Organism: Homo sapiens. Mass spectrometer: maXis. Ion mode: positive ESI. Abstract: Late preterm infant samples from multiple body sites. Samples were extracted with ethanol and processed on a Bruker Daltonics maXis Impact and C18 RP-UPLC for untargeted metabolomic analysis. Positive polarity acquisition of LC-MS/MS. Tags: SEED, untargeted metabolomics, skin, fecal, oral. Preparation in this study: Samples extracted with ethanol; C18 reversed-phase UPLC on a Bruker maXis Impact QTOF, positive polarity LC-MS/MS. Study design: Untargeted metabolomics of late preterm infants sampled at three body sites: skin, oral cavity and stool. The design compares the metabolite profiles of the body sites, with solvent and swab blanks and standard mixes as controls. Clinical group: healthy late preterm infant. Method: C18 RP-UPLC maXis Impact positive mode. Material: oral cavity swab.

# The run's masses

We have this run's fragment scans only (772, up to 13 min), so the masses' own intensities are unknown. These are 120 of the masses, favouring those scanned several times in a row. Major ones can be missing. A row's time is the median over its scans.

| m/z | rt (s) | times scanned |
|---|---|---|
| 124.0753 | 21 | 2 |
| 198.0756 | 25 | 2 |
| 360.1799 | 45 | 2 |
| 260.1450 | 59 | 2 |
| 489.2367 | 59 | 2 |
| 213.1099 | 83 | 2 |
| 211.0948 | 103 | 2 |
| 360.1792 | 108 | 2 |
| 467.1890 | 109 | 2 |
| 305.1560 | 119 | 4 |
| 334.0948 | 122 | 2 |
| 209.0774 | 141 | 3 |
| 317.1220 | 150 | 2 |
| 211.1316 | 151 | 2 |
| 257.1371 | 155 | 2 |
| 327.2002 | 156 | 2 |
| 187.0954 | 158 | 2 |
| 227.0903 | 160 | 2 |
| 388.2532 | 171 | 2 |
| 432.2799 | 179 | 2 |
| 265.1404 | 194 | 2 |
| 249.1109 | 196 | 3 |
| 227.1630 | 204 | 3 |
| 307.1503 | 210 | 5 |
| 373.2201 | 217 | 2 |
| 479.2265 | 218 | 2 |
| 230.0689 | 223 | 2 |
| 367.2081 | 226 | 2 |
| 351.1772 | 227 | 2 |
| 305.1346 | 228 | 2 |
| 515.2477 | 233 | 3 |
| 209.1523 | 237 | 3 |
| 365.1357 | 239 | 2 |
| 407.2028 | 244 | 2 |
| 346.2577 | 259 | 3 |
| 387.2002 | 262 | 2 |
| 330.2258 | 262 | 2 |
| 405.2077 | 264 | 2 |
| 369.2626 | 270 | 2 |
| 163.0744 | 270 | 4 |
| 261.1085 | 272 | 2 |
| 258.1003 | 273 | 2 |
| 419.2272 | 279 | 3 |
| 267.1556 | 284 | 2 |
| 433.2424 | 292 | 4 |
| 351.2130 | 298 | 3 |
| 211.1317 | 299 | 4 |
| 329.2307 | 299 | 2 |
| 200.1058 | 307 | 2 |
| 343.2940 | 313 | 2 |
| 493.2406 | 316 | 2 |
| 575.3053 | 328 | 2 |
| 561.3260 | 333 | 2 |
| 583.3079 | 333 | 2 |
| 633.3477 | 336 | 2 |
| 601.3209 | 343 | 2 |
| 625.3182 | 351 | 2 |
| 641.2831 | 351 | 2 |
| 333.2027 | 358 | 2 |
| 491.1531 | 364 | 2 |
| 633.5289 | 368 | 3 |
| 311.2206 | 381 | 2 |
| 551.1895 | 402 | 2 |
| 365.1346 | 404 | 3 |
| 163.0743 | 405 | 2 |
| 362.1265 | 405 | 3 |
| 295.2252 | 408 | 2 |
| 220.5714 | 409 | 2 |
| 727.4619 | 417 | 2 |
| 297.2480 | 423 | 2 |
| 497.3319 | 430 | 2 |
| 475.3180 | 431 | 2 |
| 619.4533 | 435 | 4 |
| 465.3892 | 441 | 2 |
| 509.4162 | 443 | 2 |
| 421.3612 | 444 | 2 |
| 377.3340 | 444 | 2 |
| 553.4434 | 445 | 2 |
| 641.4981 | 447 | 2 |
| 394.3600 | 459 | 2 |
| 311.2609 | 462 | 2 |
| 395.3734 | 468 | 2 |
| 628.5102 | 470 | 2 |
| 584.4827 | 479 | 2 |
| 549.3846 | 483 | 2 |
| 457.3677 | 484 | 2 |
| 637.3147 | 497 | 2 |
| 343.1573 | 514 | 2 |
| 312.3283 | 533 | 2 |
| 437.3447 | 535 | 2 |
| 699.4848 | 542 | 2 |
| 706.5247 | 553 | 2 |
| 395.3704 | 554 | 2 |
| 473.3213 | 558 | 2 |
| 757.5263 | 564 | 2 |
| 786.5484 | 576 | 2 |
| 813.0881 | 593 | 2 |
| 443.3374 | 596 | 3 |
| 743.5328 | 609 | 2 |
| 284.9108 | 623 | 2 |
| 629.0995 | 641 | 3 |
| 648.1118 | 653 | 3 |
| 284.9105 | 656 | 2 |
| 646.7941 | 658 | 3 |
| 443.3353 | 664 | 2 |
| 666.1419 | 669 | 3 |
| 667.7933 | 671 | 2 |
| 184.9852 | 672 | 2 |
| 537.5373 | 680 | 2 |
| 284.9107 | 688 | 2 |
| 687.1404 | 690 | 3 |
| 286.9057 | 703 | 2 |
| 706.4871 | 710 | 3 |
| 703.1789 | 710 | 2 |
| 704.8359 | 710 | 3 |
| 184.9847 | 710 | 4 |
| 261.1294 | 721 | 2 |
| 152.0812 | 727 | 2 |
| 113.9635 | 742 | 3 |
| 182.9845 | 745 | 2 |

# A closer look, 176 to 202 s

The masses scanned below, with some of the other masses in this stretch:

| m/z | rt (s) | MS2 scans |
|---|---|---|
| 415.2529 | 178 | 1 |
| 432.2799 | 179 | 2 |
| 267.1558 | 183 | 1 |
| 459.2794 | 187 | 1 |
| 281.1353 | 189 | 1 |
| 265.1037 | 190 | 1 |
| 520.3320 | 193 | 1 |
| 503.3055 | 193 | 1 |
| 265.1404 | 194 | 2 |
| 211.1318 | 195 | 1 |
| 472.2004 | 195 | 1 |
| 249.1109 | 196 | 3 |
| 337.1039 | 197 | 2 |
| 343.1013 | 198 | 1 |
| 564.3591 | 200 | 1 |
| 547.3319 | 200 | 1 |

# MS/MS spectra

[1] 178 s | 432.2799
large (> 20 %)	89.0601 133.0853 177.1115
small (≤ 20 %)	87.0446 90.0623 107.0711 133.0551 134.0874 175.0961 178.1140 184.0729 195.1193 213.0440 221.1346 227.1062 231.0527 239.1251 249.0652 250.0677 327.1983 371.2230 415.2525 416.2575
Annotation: Assigned ions: 415.2525 C18H39O10+, 371.2230 C16H35O9+, 177.1115 C8H17O4+, 133.0853 C6H13O3+, 89.0601 C4H9O2+, 87.0446 C4H7O2+. [M+NH4]+ of C18H38O10, probably Nonaethylene glycol, OCCOCCOCCOCCOCCOCCOCCOCCOCCO. Confidence 0.85.
Ranked candidates for C18H38O10 [M+NH4]+: 0.85 Nonaethylene glycol, OCCOCCOCCOCCOCCOCCOCCOCCOCCO; 0.15 other

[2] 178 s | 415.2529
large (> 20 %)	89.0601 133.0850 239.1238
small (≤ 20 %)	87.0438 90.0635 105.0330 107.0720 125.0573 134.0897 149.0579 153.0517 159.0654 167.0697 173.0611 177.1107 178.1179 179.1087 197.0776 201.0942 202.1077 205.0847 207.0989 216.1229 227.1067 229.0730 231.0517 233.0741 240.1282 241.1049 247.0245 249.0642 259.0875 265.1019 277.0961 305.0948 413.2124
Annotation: Comes out with scan 1, and the two masses fit one molecule, C18H38O10, as [M+NH4]+ there and [M+H]+ here. Fragments: 133.0850 C6H13O3+, 89.0601 C4H9O2+. [M+H]+ of C18H38O10, probably Nonaethylene glycol, OCCOCCOCCOCCOCCOCCOCCOCCOCCO. Confidence 0.81.
Ranked candidates for C18H38O10 [M+H]+: 0.81 Nonaethylene glycol, OCCOCCOCCOCCOCCOCCOCCOCCOCCO; 0.19 other

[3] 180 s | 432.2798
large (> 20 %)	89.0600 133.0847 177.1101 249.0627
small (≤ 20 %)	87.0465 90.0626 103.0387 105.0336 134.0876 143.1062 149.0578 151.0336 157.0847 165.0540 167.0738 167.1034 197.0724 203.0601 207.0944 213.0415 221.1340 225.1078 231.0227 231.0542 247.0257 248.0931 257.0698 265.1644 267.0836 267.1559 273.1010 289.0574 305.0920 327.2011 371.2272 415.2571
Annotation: Fragments: 327.2011 C14H31O8+, 221.1340 C17H17+, 177.1101 C8H17O4+, 157.0847 C8H13O3+, 133.0847 C6H13O3+, 89.0600 C4H9O2+. [M+NH4]+ of C18H38O10, probably Nonaethylene glycol, OCCOCCOCCOCCOCCOCCOCCOCCOCCO. Confidence 0.83.
Ranked candidates for C18H38O10 [M+NH4]+: 0.83 Nonaethylene glycol, OCCOCCOCCOCCOCCOCCOCCOCCOCCO; 0.17 other

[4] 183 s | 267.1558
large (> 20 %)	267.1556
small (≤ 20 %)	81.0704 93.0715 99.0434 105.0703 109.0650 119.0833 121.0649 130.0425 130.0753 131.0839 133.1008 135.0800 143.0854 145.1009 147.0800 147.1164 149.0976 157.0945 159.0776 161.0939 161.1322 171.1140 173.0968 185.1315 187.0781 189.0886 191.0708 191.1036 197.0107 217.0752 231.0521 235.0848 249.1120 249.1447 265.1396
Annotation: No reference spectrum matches. Formula: undetermined. Mass differences fit H2O to 249.1447. Small ions: 81.0704 C6H9+.

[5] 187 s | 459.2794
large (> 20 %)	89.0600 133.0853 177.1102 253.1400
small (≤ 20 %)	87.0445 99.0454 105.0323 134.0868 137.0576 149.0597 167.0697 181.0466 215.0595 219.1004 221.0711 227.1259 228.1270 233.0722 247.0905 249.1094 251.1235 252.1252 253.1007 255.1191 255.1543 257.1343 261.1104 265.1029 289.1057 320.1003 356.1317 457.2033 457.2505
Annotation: [M+H]+ of C20H42O11, probably decaethylene glycol, OCCOCCOCCOCCOCCOCCOCCOCCOCCOCCO. This scan alone may not settle the call. Confidence 0.76.
Ranked candidates for C20H42O11 [M+H]+: 0.76 decaethylene glycol, OCCOCCOCCOCCOCCOCCOCCOCCOCCOCCO; 0.24 other

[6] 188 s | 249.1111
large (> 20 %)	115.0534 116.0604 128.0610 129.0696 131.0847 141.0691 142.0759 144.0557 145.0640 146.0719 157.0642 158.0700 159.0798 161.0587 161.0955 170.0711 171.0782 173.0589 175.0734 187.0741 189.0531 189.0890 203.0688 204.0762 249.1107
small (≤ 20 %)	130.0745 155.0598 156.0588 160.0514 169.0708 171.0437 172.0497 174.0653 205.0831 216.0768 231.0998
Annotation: Assigned product ions: 159.0798 C11H11O+, 157.0642 C11H9O+, 141.0691 C11H9+, 129.0696 C10H9+. Composition C14H17O4+; not identified further. Confidence 1.00.

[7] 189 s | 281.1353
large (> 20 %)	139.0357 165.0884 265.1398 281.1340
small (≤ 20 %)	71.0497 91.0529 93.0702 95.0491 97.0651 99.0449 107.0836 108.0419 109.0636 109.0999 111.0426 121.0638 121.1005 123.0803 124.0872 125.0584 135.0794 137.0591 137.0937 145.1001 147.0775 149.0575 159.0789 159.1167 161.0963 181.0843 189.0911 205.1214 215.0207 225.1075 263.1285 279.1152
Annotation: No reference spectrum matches. Ranked ion formulas (unconfirmed): C13H22NaO5+ 0.29. Small ions: 93.0702 C7H9+.

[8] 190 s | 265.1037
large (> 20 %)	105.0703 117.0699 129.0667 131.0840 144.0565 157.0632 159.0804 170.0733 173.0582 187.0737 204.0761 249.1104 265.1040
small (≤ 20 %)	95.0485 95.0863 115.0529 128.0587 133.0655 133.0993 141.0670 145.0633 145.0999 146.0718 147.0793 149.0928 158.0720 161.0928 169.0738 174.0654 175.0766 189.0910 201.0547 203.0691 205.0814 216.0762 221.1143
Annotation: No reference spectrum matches. Formula: undetermined. Mass differences fit CO2 to 221.1143. Small ions: 95.0863 C7H11+.

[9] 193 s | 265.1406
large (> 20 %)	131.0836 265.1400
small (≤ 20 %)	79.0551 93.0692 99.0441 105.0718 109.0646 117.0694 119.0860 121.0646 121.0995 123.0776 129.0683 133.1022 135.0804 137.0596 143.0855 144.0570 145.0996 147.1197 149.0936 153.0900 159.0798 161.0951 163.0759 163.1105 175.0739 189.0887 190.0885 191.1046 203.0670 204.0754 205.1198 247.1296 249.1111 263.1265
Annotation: Tentative composition C15H21O4+. This scan alone may not settle the call. Confidence 0.65.

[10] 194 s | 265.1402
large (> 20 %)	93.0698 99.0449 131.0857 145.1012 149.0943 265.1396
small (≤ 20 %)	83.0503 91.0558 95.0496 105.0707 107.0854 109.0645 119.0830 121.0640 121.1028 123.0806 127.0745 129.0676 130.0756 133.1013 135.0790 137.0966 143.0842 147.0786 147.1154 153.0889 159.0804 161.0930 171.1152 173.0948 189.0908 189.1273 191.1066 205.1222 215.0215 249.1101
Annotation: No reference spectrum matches. Formula: undetermined. Mass differences fit C6H10O4 to 119.0830. Small ions: 83.0503 C5H7O+.

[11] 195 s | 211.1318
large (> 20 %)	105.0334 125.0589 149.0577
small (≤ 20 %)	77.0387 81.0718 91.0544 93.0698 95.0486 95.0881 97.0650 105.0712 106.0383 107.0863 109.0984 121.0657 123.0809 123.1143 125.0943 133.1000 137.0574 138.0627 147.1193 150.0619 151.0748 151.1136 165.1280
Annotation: Fragments: 149.0577 C9H9O2+, 105.0334 C7H5O+. C12H19O3+; most likely C12H18O3 as [M+H]+. No structure assigned. Confidence 0.80.

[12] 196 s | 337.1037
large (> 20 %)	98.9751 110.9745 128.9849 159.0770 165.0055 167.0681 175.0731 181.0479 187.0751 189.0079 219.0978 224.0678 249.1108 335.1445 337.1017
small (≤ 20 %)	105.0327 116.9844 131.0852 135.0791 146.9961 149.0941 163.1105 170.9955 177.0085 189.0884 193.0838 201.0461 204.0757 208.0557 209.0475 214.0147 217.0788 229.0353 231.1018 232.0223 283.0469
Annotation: Composition C20H17O5+; not identified further. May be an in-source fragment.

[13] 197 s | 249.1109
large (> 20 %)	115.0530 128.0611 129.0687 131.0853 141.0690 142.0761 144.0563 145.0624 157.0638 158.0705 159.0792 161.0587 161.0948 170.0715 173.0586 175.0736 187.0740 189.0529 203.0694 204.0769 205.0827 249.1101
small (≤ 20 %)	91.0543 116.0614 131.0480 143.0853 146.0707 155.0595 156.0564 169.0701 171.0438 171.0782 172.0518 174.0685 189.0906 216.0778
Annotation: Peaks explained: 203.0694 C12H11O3+, 159.0792 C11H11O+, 157.0638 C11H9O+, 141.0690 C11H9+, 131.0853 C10H11+, 129.0687 C10H9+. Composition C14H17O4+; not identified further. Confidence 1.00.

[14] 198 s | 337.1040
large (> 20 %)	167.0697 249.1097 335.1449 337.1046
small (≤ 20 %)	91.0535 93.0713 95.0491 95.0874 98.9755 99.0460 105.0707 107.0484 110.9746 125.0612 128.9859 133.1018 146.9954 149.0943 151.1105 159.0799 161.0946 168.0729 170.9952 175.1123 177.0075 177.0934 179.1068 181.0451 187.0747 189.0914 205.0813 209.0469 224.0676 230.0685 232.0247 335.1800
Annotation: Tentative composition C18H18NaO5+. This scan alone may not settle the call. Confidence 0.88.

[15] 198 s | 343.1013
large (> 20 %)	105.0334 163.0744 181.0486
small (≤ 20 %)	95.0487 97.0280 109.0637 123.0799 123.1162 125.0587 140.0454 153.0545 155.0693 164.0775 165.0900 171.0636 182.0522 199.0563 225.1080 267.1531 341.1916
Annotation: Fragments: 181.0486 C9H9O4+, 163.0744 C10H11O2+, 153.0545 C8H9O3+, 105.0334 C7H5O+. [M+H-H2O]+ of C15H20O10; a weak lead is COc1cc(C(=O)OCC2OC(O)C(O)C(O)C2O)cc(OC)c1O or something close to it. Confidence 0.51.
Ranked candidates for C15H20O10 [M+H-H2O]+: 0.42 COc1cc(C(=O)OCC2OC(O)C(O)C(O)C2O)cc(OC)c1O; 0.08 Benzoic acid + 1O, 2MeO, O-Hex, COc1cc(C(=O)OC2OC(CO)C(O)C(O)C2O)cc(OC)c1O; 0.03 COc1cc(C(=O)OC2C(O)OC(CO)C(O)C2O)cc(OC)c1O; 0.03 COc1cc(C(=O)OC2C(O)C(O)OC(CO)C2O)cc(OC)c1O (in silico); 0.44 other

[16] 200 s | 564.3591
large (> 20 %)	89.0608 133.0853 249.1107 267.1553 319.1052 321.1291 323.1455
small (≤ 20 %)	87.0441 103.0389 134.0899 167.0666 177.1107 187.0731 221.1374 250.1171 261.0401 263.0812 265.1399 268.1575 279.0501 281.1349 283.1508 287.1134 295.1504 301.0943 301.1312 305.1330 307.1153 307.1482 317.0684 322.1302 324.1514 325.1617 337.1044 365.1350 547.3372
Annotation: Assigned product ions: 267.1553 C15H23O4+, 249.1107 C14H17O4+, 133.0853 C6H13O3+. [M+NH4]+ of C24H50O13, probably dodecaethylene glycol, OCCOCCOCCOCCOCCOCCOCCOCCOCCOCCOCCOCCO. Confidence 0.76.
Ranked candidates for C24H50O13 [M+NH4]+: 0.76 dodecaethylene glycol, OCCOCCOCCOCCOCCOCCOCCOCCOCCOCCOCCOCCO; 0.24 other

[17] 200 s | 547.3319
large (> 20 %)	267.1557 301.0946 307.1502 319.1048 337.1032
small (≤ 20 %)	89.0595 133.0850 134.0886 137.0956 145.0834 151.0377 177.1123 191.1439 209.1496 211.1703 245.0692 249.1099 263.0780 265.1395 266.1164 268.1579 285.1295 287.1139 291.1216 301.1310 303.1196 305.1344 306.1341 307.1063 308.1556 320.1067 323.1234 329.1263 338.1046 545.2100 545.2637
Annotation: Appears at about the same time as scan 16, and the two masses fit one molecule, C24H50O13, as [M+NH4]+ there and [M+H]+ here. That would make the ion C24H51O13+.

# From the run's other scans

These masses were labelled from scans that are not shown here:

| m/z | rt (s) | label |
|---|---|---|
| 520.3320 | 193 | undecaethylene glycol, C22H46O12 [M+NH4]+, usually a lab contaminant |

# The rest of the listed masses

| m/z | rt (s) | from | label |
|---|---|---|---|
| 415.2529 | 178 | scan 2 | likely Nonaethylene glycol, C18H38O10 [M+H]+, usually a lab contaminant |
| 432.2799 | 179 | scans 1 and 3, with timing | probably [M+NH4]+ of the molecule that gives 415.2529 (likely Nonaethylene glycol), usually a lab contaminant |
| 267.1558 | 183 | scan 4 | no label |
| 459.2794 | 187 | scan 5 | likely decaethylene glycol, C20H42O11 [M+H]+, usually a lab contaminant |
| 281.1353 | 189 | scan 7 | no label |
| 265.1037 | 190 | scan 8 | no label |
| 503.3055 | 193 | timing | probably [M+H]+ of the molecule that gives 520.3320 (undecaethylene glycol), usually a lab contaminant |
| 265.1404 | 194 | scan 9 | tentatively C15H21O4+ |
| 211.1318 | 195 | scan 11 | probably C12H18O3 [M+H]+ |
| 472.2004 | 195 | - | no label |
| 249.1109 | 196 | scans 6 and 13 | C14H17O4+ |
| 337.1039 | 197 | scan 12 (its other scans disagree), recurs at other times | probably C20H17O5+ (perhaps background, or a peak's tail) |
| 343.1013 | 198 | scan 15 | tentatively COc1cc(C(=O)OCC2OC(O)C(O)C(O)C2O)cc(OC)c1O or an isomer, C15H20O10 [M+H-H2O]+ |
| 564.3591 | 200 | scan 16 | likely dodecaethylene glycol, C24H50O13 [M+NH4]+, usually a lab contaminant |
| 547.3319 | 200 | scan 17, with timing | probably [M+H]+ of the molecule that gives 564.3591 (likely dodecaethylene glycol), usually a lab contaminant |

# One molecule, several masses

- At 178 s, 2 masses probably come from one molecule, likely Nonaethylene glycol (C18H38O10), usually a lab contaminant: 415.2529 [M+H]+ and 432.2799 [M+NH4]+.
- At 193 s, 2 masses probably come from one molecule, undecaethylene glycol (C22H46O12), usually a lab contaminant: 520.3320 [M+NH4]+ and 503.3055 [M+H]+.
- At 200 s, 2 masses probably come from one molecule, likely dodecaethylene glycol (C24H50O13), usually a lab contaminant: 564.3591 [M+NH4]+ and 547.3319 [M+H]+.